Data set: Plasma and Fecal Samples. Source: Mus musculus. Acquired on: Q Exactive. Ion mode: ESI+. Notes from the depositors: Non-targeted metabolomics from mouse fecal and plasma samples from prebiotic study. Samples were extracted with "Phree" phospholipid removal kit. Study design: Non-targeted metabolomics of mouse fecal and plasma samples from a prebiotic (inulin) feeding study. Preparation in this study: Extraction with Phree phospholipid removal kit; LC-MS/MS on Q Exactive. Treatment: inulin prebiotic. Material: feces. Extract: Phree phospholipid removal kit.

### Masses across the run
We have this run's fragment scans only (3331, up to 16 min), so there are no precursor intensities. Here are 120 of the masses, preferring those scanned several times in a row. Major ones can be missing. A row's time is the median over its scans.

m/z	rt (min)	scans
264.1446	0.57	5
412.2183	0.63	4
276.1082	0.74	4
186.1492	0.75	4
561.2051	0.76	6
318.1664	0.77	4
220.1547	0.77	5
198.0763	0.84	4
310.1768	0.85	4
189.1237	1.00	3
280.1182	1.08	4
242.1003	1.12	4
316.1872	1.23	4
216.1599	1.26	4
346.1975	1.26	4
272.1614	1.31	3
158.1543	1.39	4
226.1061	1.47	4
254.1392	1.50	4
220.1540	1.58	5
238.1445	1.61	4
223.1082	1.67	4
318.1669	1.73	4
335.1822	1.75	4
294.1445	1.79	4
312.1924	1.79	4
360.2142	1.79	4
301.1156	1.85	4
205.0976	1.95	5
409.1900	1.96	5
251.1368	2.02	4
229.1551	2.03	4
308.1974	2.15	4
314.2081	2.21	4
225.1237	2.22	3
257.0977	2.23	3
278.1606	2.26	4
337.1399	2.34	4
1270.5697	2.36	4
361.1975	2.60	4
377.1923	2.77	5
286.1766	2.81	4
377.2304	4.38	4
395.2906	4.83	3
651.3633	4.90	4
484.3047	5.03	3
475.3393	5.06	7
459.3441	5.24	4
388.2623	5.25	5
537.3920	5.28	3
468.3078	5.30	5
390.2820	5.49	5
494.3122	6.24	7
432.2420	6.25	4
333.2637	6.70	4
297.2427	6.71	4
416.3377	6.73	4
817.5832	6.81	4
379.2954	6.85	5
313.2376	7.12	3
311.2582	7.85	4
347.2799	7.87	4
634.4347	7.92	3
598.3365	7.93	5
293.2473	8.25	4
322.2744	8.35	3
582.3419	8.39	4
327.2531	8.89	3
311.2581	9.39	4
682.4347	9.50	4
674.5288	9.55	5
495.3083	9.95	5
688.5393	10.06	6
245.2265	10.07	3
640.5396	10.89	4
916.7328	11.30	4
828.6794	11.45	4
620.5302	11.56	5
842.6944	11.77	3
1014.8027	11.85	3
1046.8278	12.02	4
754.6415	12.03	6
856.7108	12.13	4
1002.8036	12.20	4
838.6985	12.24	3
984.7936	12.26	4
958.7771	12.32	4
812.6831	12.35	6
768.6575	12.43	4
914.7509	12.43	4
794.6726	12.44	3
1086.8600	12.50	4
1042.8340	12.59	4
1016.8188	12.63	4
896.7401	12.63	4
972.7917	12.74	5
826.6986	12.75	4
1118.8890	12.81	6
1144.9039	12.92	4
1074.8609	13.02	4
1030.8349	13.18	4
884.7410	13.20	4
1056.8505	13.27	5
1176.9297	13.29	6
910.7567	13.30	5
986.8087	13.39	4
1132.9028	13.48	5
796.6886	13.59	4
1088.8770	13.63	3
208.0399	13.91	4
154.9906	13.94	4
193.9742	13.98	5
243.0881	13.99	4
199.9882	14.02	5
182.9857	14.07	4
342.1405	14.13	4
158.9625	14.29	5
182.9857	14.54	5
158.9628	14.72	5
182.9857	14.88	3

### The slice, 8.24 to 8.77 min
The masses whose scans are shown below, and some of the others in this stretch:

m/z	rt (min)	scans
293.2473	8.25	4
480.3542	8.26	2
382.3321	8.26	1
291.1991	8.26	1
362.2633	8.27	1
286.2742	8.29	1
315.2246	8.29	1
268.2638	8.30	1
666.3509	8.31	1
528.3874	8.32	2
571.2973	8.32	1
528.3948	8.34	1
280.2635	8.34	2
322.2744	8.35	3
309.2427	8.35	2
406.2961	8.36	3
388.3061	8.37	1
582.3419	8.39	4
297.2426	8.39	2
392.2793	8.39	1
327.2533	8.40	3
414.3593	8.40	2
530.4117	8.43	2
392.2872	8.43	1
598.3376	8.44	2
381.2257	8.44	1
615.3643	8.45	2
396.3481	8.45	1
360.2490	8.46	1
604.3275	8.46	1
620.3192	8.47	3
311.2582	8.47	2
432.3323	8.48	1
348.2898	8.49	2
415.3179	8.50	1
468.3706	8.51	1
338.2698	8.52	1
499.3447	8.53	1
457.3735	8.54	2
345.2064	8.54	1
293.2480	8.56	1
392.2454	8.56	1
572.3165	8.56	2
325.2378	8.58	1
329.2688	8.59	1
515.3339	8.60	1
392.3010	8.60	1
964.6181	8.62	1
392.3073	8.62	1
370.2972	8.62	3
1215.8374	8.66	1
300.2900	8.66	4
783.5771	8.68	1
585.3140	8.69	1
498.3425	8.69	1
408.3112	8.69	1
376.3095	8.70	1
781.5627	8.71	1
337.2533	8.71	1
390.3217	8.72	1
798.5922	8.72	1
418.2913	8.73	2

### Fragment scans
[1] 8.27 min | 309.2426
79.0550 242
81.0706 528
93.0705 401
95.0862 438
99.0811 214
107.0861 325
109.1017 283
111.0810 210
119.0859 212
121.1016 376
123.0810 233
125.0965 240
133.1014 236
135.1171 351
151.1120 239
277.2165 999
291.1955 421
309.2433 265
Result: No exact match. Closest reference: FA 20:3 ([M+H]+ 307.2632), shifted by +1.9793 (+O -CH2). Likely C19H32O3, observed as [M+H]+. The link is tentative.
Assigned peaks: 79.0550 C6H7+; 81.0706 C6H9+; 93.0705 C7H9+; 95.0862 C7H11+; 99.0811 C6H11O+; 107.0861 C8H11+; 109.1017 C8H13+; 111.0810 C7H11O+; 119.0859 C9H11+; 121.1016 C9H13+; 123.0810 C8H11O+; 125.0965 C8H13O+; 133.1014 C10H13+; 135.1171 C10H15+; 151.1120 C10H15O+; 309.2433 C19H33O3+ precursor

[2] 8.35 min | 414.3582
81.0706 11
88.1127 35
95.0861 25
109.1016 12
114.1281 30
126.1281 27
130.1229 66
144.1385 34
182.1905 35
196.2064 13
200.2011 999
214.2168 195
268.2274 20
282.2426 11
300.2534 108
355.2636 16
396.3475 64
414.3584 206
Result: Composition C24H48NO4+; not identified further. A better scan would help confirm this.
Assigned peaks: 130.1229 C7H16NO+; 200.2011 C12H26NO+; 214.2168 C13H28NO+; 300.2534 C17H34NO3+; 396.3475 C24H46NO3+ loss of H2O; 414.3584 C24H48NO4+ precursor

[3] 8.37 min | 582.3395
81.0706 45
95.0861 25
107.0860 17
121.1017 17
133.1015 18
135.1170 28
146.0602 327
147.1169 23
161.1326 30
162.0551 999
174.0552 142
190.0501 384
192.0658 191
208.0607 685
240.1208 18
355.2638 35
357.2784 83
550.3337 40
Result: Ion C34H48NO7+, likely [M+H]+ of C34H47NO7; structure open. A better scan would help confirm this.
Possible structures for C34H47NO7 [M+H]+ (probability): CC(CCC(=O)O)C1CCC2C3C(O)CC4CC(OC(=O)CC5C(=O)Nc6ccccc65)CCC4(C)C3CC(O)C12C (in silico), p=13%; none of these, p=87%
Assigned peaks: 81.0706 C6H9+; 146.0602 C9H8NO+; 162.0551 C9H8NO2+; 174.0552 C10H8NO2+; 190.0501 C10H8NO3+; 192.0658 C10H10NO3+; 208.0607 C10H10NO4+; 357.2784 C24H37O2+

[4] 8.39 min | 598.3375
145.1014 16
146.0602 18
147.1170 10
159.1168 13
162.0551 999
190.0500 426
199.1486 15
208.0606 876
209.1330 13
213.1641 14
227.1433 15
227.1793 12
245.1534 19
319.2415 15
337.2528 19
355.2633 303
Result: Tentative formulas, best first: C34H48NO8+ 0.74; C27H53NO11P+ 0.14. Under C34H48NO8+: assigned product ions: 355.2633 C24H35O2+, 208.0606 C10H10NO4+, 190.0500 C10H8NO3+, 162.0551 C9H8NO2+.

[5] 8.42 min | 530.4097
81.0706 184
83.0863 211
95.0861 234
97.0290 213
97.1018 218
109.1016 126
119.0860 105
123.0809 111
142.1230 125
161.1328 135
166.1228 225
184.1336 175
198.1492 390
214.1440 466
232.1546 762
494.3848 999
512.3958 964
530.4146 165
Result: Low-mass fragments fit 161.1328 C12H17+, 123.0809 C8H11O+, 119.0860 C9H11+, 109.1016 C8H13+, 97.1018 C7H13+, 97.0290 C5H5O2+, 95.0861 C7H11+, 83.0863 C6H11+, 81.0706 C6H9+.

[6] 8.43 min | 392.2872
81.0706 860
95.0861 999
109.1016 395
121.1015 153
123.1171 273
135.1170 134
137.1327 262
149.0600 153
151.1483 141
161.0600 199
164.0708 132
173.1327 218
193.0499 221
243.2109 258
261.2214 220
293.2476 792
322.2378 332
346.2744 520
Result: Low-mass fragments fit 173.1327 C13H17+, 151.1483 C11H19+, 137.1327 C10H17+, 135.1170 C10H15+, 123.1171 C9H15+, 121.1015 C9H13+, 109.1016 C8H13+, 95.0861 C7H11+, 81.0706 C6H9+.

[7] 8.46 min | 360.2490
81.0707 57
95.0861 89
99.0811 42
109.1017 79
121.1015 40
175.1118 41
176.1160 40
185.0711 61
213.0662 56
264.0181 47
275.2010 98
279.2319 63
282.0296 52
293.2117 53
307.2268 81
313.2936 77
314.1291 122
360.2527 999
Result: Best ion formula, uncertain: C20H35NNaO3+. This ion alone may not settle the call.
Assigned peaks: 81.0707 C6H9+; 95.0861 C7H11+; 99.0811 C6H11O+; 109.1017 C8H13+; 121.1015 C9H13+; 175.1118 C12H15O+; 275.2010 C18H27O2+; 279.2319 C18H31O2+ loss of C2H4NNaO; 293.2117 C18H29O3+ loss of C2H6NNa; 360.2527 C20H35NNaO3+ precursor

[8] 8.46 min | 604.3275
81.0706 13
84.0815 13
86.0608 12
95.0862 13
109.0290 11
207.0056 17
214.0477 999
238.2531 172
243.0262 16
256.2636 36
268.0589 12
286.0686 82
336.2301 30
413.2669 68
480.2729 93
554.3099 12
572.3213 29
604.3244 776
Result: Best ion formula, uncertain: C34H47NNaO7+. This ion alone may not settle the call.
Assigned peaks: 214.0477 C10H9NNaO3+; 238.2531 C16H32N+; 286.0686 C13H13NNaO5+; 413.2669 C24H38NaO4+; 480.2729 C27H39NNaO5+; 604.3244 C34H47NNaO7+ precursor

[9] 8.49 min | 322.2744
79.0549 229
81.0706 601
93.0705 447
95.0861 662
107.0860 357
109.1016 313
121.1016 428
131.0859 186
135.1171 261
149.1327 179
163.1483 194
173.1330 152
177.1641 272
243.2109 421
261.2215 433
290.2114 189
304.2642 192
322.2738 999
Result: A weak lead: NAE 18:3, C20H35NO2, [M+H]+.
Assigned peaks: 79.0549 C6H7+; 81.0706 C6H9+; 93.0705 C7H9+; 95.0861 C7H11+; 107.0860 C8H11+; 109.1016 C8H13+; 121.1016 C9H13+; 131.0859 C10H11+; 135.1171 C10H15+; 149.1327 C11H17+; 163.1483 C12H19+; 173.1330 C13H17+; 177.1641 C13H21+; 243.2109 C18H27+; 261.2215 C18H29O+ loss of C2H7NO; 304.2642 C20H34NO+ loss of H2O; 322.2738 C20H36NO2+ precursor

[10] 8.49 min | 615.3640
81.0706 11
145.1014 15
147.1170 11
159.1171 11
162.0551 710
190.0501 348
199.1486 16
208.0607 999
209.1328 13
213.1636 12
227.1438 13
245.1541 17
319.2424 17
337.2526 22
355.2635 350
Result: Best ion formula, uncertain: C34H51N2O8+. Class: Steroids and steroid derivatives.
Assigned peaks: 162.0551 C9H8NO2+; 190.0501 C10H8NO3+; 208.0607 C10H10NO4+; 355.2635 C24H35O2+

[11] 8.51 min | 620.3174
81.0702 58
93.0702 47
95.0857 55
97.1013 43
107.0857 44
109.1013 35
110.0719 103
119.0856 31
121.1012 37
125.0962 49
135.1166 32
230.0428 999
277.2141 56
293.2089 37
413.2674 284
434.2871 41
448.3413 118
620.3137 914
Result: Low-mass fragments fit 95.0857 C7H11+, 81.0702 C6H9+.

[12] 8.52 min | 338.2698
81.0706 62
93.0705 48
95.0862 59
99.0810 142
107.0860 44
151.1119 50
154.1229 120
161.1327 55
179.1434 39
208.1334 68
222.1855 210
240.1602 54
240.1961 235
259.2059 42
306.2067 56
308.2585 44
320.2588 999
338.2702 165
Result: A weak lead: NAE 18:3;O, C20H35NO3, [M+H]+.
Assigned peaks: 81.0706 C6H9+; 93.0705 C7H9+; 95.0862 C7H11+; 99.0810 C6H11O+; 107.0860 C8H11+; 151.1119 C10H15O+; 154.1229 C9H16NO+; 161.1327 C12H17+; 208.1334 C12H18NO2+; 222.1855 C14H24NO+; 240.1602 C13H22NO3+ loss of C7H14; 240.1961 C14H26NO2+ loss of C6H10O; 259.2059 C18H27O+; 308.2585 C19H34NO2+ loss of CH2O; 320.2588 C20H34NO2+ loss of H2O; 338.2702 C20H36NO3+ precursor

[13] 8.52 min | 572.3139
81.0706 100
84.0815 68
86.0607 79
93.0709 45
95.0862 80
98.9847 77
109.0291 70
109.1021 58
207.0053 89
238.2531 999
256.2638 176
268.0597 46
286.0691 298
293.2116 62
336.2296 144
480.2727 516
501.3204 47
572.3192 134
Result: Low-mass fragments fit 109.1021 C8H13+, 109.0291 C6H5O2+, 95.0862 C7H11+, 86.0607 C4H8NO+, 84.0815 C5H10N+, 81.0706 C6H9+.

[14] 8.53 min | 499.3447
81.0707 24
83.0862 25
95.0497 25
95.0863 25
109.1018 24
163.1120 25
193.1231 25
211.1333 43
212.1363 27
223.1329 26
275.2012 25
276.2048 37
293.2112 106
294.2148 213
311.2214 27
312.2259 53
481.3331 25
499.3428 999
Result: Losses from the precursor: H2O to 481.3331. Low-mass fragments fit 109.1018 C8H13+, 95.0863 C7H11+, 95.0497 C6H7O+, 83.0862 C6H11+, 81.0707 C6H9+.

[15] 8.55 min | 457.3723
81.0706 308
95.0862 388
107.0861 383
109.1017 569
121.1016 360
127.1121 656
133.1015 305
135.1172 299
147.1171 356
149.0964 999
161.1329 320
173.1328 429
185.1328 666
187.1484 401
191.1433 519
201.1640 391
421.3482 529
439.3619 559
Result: Tentative formulas, best first: C27H53O3S+ 0.33. Losses from the precursor: H2O to 439.3619. Low-mass fragments fit 173.1328 C13H17+, 161.1329 C12H17+, 147.1171 C11H15+, 135.1172 C10H15+, 133.1015 C10H13+, 127.1121 C8H15O+, 121.1016 C9H13+, 109.1017 C8H13+, 107.0861 C8H11+, 95.0862 C7H11+, 81.0706 C6H9+.

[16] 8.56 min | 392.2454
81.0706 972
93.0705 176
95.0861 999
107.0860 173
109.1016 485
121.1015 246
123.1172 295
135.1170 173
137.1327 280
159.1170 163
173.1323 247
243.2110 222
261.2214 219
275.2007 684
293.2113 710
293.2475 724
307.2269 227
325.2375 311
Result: Best ion formula, uncertain: C19H38NO5S+. A better scan would help confirm this.
Assigned peaks: 81.0706 C6H9+; 93.0705 C7H9+; 95.0861 C7H11+; 107.0860 C8H11+; 109.1016 C8H13+; 121.1015 C9H13+; 123.1172 C9H15+; 135.1170 C10H15+; 137.1327 C10H17+; 159.1170 C12H15+; 173.1323 C13H17+; 243.2110 C18H27+; 261.2214 C18H29O+; 275.2007 C18H27O2+; 293.2113 C18H29O3+; 293.2475 C19H33O2+; 307.2269 C19H31O3+; 325.2375 C19H33O4+

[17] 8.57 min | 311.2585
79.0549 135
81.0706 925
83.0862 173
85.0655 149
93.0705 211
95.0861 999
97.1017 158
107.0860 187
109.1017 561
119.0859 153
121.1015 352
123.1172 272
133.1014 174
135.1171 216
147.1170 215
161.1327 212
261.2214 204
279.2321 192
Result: Composition C19H35O3+; not identified further.
Assigned peaks: 79.0549 C6H7+; 81.0706 C6H9+; 83.0862 C6H11+; 85.0655 C5H9O+; 93.0705 C7H9+; 95.0861 C7H11+; 97.1017 C7H13+; 107.0860 C8H11+; 109.1017 C8H13+; 119.0859 C9H11+; 121.1015 C9H13+; 123.1172 C9H15+; 133.1014 C10H13+; 135.1171 C10H15+; 147.1170 C11H15+; 161.1327 C12H17+; 261.2214 C18H29O+; 279.2321 C18H31O2+ loss of CH4O

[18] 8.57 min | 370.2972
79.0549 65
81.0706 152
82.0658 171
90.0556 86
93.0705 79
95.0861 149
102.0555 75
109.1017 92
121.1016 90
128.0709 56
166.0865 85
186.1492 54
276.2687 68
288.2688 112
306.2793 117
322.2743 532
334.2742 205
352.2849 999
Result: Best ion formula, uncertain: C21H40NO4+.
Assigned peaks: 79.0549 C6H7+; 81.0706 C6H9+; 82.0658 C5H8N+; 90.0556 C3H8NO2+; 93.0705 C7H9+; 95.0861 C7H11+; 102.0555 C4H8NO2+; 109.1017 C8H13+; 121.1016 C9H13+; 128.0709 C6H10NO2+; 166.0865 C9H12NO2+; 186.1492 C10H20NO2+; 276.2687 C19H34N+ loss of C2H6O4; 288.2688 C20H34N+; 306.2793 C20H36NO+ loss of CH2O2 + H2O; 322.2743 C20H36NO2+ loss of CH4O2; 334.2742 C21H36NO2+ loss of 2 H2O; 352.2849 C21H38NO3+ loss of H2O

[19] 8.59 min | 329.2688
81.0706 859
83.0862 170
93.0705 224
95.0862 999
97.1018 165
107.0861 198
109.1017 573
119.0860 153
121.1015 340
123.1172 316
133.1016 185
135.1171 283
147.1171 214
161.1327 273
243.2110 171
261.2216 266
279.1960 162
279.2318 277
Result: A weak lead: FA 18:1;O2 methyl ester, C19H36O4, [M+H]+.
Assigned peaks: 81.0706 C6H9+; 83.0862 C6H11+; 93.0705 C7H9+; 95.0862 C7H11+; 97.1018 C7H13+; 107.0861 C8H11+; 109.1017 C8H13+; 119.0860 C9H11+; 121.1015 C9H13+; 123.1172 C9H15+; 133.1016 C10H13+; 135.1171 C10H15+; 147.1171 C11H15+; 161.1327 C12H17+; 243.2110 C18H27+; 261.2216 C18H29O+; 279.2318 C18H31O2+

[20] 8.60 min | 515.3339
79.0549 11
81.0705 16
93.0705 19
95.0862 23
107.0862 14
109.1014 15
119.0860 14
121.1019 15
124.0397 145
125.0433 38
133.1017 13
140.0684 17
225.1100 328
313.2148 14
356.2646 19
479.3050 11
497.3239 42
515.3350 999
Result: Losses from the precursor: H2O to 497.3239. Low-mass fragments fit 124.0397 C6H6NO2+, 95.0862 C7H11+, 93.0705 C7H9+.

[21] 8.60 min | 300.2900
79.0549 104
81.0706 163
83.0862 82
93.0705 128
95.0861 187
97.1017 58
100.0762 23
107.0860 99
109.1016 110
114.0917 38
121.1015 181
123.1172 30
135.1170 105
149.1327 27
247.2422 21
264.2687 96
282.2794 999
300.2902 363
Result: Ion C18H38NO2+, likely [M+H]+ of C18H37NO2; structure open.
Assigned peaks: 79.0549 C6H7+; 81.0706 C6H9+; 83.0862 C6H11+; 93.0705 C7H9+; 95.0861 C7H11+; 97.1017 C7H13+; 107.0860 C8H11+; 109.1016 C8H13+; 121.1015 C9H13+; 135.1170 C10H15+; 264.2687 C18H34N+ loss of 2 H2O; 282.2794 C18H36NO+ loss of H2O; 300.2902 C18H38NO2+ precursor

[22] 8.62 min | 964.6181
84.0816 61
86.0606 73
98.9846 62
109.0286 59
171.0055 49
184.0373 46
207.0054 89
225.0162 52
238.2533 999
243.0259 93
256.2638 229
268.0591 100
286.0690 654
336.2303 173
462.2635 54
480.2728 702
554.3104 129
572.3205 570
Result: Low-mass fragments fit 86.0606 C4H8NO+, 84.0816 C5H10N+.

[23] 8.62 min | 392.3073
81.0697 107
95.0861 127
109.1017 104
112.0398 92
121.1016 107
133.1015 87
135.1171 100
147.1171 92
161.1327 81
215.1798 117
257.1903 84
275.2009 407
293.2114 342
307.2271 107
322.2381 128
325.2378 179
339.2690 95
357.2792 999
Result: Low-mass fragments fit 161.1327 C12H17+, 147.1171 C11H15+, 135.1171 C10H15+, 133.1015 C10H13+, 121.1016 C9H13+, 112.0398 C5H6NO2+, 109.1017 C8H13+, 95.0861 C7H11+, 81.0697 C6H9+.

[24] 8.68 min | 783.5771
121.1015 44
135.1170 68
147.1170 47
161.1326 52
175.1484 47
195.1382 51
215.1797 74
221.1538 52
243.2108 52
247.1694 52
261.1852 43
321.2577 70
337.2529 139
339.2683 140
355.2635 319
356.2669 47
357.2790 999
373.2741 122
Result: Best ion formula, uncertain: C48H79O8+.
Possible structures for C48H78O8 [M+H]+ (probability): CC(CCC(=O)O)C1CCC2C3C(O)CC4CC(OC(=O)CCC(C)C5CCC6C7C(O)CC8CC(O)CCC8(C)C7CC(O)C56C)CCC4(C)C3CCC12C, p=8%; CC(CCC(=O)OC1CCC2(C)C(C1)CC(O)C1C2CC(O)C2(C)C(C(C)CCC(=O)O)CCC12)C1CCC2C3CCC4CC(O)CCC4(C)C3CC(O)C12C, p=3%; none of these, p=89%
Assigned peaks: 121.1015 C9H13+; 135.1170 C10H15+; 147.1170 C11H15+; 161.1326 C12H17+; 175.1484 C13H19+; 195.1382 C12H19O2+; 215.1797 C16H23+; 221.1538 C14H21O2+; 243.2108 C18H27+; 247.1694 C16H23O2+; 261.1852 C17H25O2+; 321.2577 C24H33+; 337.2529 C24H33O+; 339.2683 C24H35O+; 355.2635 C24H35O2+; 357.2790 C24H37O2+; 373.2741 C24H37O3+

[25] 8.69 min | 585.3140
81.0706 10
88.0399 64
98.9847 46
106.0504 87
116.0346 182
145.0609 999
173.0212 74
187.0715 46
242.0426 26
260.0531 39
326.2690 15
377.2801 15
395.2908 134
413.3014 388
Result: Ion C25H50N2O11P+, likely [M+H]+ of C25H49N2O11P; structure open.
Possible structures for C25H49N2O11P [M+H]+ (probability): CC(C)CCCCCCCCCCCC(O)CC(=O)NCC(=O)NC(COP(=O)(O)OCC(O)CO)C(=O)O (in silico), p=15%; none of these, p=85%
Assigned peaks: 88.0399 C3H6NO2+; 98.9847 H4O4P+; 106.0504 C3H8NO3+; 116.0346 C4H6NO3+; 145.0609 C5H9N2O3+; 173.0212 C3H10O6P+; 187.0715 C7H11N2O4+; 395.2908 C22H39N2O4+

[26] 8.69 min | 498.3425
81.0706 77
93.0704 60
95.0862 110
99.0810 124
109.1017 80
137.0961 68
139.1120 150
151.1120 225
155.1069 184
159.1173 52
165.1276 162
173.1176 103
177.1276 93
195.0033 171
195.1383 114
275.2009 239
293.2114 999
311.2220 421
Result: Best ion formula, uncertain: C27H48NO7+.
Assigned peaks: 81.0706 C6H9+; 93.0704 C7H9+; 95.0862 C7H11+; 99.0810 C6H11O+; 109.1017 C8H13+; 137.0961 C9H13O+; 139.1120 C9H15O+; 151.1120 C10H15O+; 155.1069 C9H15O2+; 159.1173 C12H15+; 165.1276 C11H17O+; 173.1176 C9H17O3+; 177.1276 C12H17O+; 195.1383 C12H19O2+; 275.2009 C18H27O2+; 293.2114 C18H29O3+; 311.2220 C18H31O4+

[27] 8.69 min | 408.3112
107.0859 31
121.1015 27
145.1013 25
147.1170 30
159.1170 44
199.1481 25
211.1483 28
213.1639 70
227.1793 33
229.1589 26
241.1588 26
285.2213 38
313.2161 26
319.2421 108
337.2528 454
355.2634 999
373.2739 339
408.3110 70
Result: [M+NH4]+ of C24H38O4; a weak lead is 7alpha-hydroxy-3-oxo-5beta-cholan-24-oate, CC(CCC(=O)O)C1CCC2C3C(O)CC4CC(=O)CCC4(C)C3CCC12C or something close to it.
Assigned peaks: 159.1170 C12H15+; 213.1639 C16H21+; 319.2421 C24H31+; 337.2528 C24H33O+; 355.2634 C24H35O2+ loss of 2 H2O + NH3; 373.2739 C24H37O3+ loss of H2O + NH3; 408.3110 C24H42NO4+ precursor

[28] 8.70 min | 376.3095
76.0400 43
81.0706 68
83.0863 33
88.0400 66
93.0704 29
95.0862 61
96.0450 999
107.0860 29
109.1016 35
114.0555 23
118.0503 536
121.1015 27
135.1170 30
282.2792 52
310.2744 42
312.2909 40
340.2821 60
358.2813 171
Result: Low-mass fragments fit 118.0503 C4H8NO3+, 96.0450 C5H6NO+, 95.0862 C7H11+, 88.0400 C3H6NO2+, 81.0706 C6H9+.

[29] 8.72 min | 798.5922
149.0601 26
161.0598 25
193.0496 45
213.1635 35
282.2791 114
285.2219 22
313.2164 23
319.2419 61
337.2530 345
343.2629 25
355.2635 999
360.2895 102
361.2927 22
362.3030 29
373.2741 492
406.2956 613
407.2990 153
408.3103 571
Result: [2M+NH4]+ of C24H38O4; a weak lead is 7alpha-hydroxy-3-oxo-5beta-cholan-24-oate, CC(CCC(=O)O)C1CCC2C3C(O)CC4CC(=O)CCC4(C)C3CCC12C or something close to it. This ion alone may not settle the call.
Assigned peaks: 193.0496 C10H9O4+; 282.2791 C18H36NO+; 319.2419 C24H31+; 337.2530 C24H33O+; 355.2635 C24H35O2+; 360.2895 C23H38NO2+; 373.2741 C24H37O3+; 406.2956 C24H40NO4+; 408.3103 C24H42NO4+

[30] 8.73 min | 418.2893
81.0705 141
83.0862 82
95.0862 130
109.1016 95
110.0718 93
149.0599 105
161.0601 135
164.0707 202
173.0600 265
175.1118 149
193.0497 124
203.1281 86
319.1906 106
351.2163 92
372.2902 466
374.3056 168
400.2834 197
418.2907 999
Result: Low-mass fragments fit 109.1016 C8H13+, 95.0862 C7H11+, 83.0862 C6H11+, 81.0705 C6H9+.

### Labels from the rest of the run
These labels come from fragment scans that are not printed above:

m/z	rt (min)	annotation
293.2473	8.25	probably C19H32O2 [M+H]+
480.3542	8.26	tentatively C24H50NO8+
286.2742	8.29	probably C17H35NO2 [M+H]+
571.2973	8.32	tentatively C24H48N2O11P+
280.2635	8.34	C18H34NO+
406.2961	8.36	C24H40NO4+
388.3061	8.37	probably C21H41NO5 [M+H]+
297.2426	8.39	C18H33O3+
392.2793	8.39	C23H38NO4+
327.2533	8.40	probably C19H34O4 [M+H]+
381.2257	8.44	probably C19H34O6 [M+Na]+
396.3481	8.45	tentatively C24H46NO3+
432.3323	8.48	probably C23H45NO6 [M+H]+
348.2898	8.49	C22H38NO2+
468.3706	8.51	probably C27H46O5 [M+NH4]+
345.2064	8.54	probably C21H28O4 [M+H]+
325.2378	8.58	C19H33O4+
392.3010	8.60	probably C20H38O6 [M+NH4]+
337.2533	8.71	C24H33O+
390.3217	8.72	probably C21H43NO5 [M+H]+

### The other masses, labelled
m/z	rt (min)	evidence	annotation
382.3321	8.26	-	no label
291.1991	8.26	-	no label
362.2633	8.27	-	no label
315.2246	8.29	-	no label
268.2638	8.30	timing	probably [M+H-H2O]+ of the molecule that gives 286.2742 (C17H35NO2)
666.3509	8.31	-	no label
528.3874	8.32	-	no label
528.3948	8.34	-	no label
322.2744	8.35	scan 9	tentatively NAE 18:3, C20H35NO2 [M+H]+
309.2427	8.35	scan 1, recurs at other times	probably C19H32O3 [M+H]+ (perhaps background, or a peak's tail)
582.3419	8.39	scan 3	probably C34H47NO7 [M+H]+
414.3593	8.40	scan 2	probably C24H48NO4+
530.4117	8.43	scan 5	no label
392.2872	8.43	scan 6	no label
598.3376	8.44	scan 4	no label
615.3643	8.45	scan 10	tentatively C34H51N2O8+
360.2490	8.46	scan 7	tentatively C20H35NNaO3+
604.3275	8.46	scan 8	tentatively C34H47NNaO7+
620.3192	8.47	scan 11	no label
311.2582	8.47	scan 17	C19H35O3+
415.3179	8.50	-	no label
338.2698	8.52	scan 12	tentatively NAE 18:3;O, C20H35NO3 [M+H]+
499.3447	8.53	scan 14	no label
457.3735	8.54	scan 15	no label
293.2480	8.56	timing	probably [M+H-2H2O]+ of the molecule that gives 329.2688 (tentatively FA 18:1;O2 methyl ester)
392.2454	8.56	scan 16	tentatively C19H38NO5S+
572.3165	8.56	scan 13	no label
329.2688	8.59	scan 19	tentatively FA 18:1;O2 methyl ester, C19H36O4 [M+H]+
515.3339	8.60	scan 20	no label
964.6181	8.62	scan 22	no label
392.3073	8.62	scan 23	no label
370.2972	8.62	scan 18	tentatively C21H40NO4+
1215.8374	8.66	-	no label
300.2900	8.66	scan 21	probably C18H37NO2 [M+H]+
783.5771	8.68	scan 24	tentatively C48H79O8+
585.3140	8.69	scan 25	probably C25H49N2O11P [M+H]+
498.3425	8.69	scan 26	tentatively C27H48NO7+
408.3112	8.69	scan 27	tentatively 7alpha-hydroxy-3-oxo-5beta-cholan-24-oate or an isomer, C24H38O4 [M+NH4]+
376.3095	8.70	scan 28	no label
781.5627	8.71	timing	probably [2M+H]+ of the molecule that gives 408.3112 (tentatively 7alpha-hydroxy-3-oxo-5beta-cholan-24-oate or an isomer)
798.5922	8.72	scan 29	tentatively 7alpha-hydroxy-3-oxo-5beta-cholan-24-oate or an isomer, C24H38O4 [2M+NH4]+
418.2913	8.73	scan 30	no label

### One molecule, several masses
- At 8.29 min, 2 masses probably come from one molecule, C17H35NO2: 286.2742 [M+H]+ and 268.2638 [M+H-H2O]+.
- At 8.59 min, 2 masses probably come from one molecule, tentatively FA 18:1;O2 methyl ester (C19H36O4): 329.2688 [M+H]+ and 293.2480 [M+H-2H2O]+.
- At 8.69 min, 2 masses probably come from one molecule, tentatively 7alpha-hydroxy-3-oxo-5beta-cholan-24-oate or an isomer (C24H38O4): 408.3112 [M+NH4]+ and 781.5627 [2M+H]+.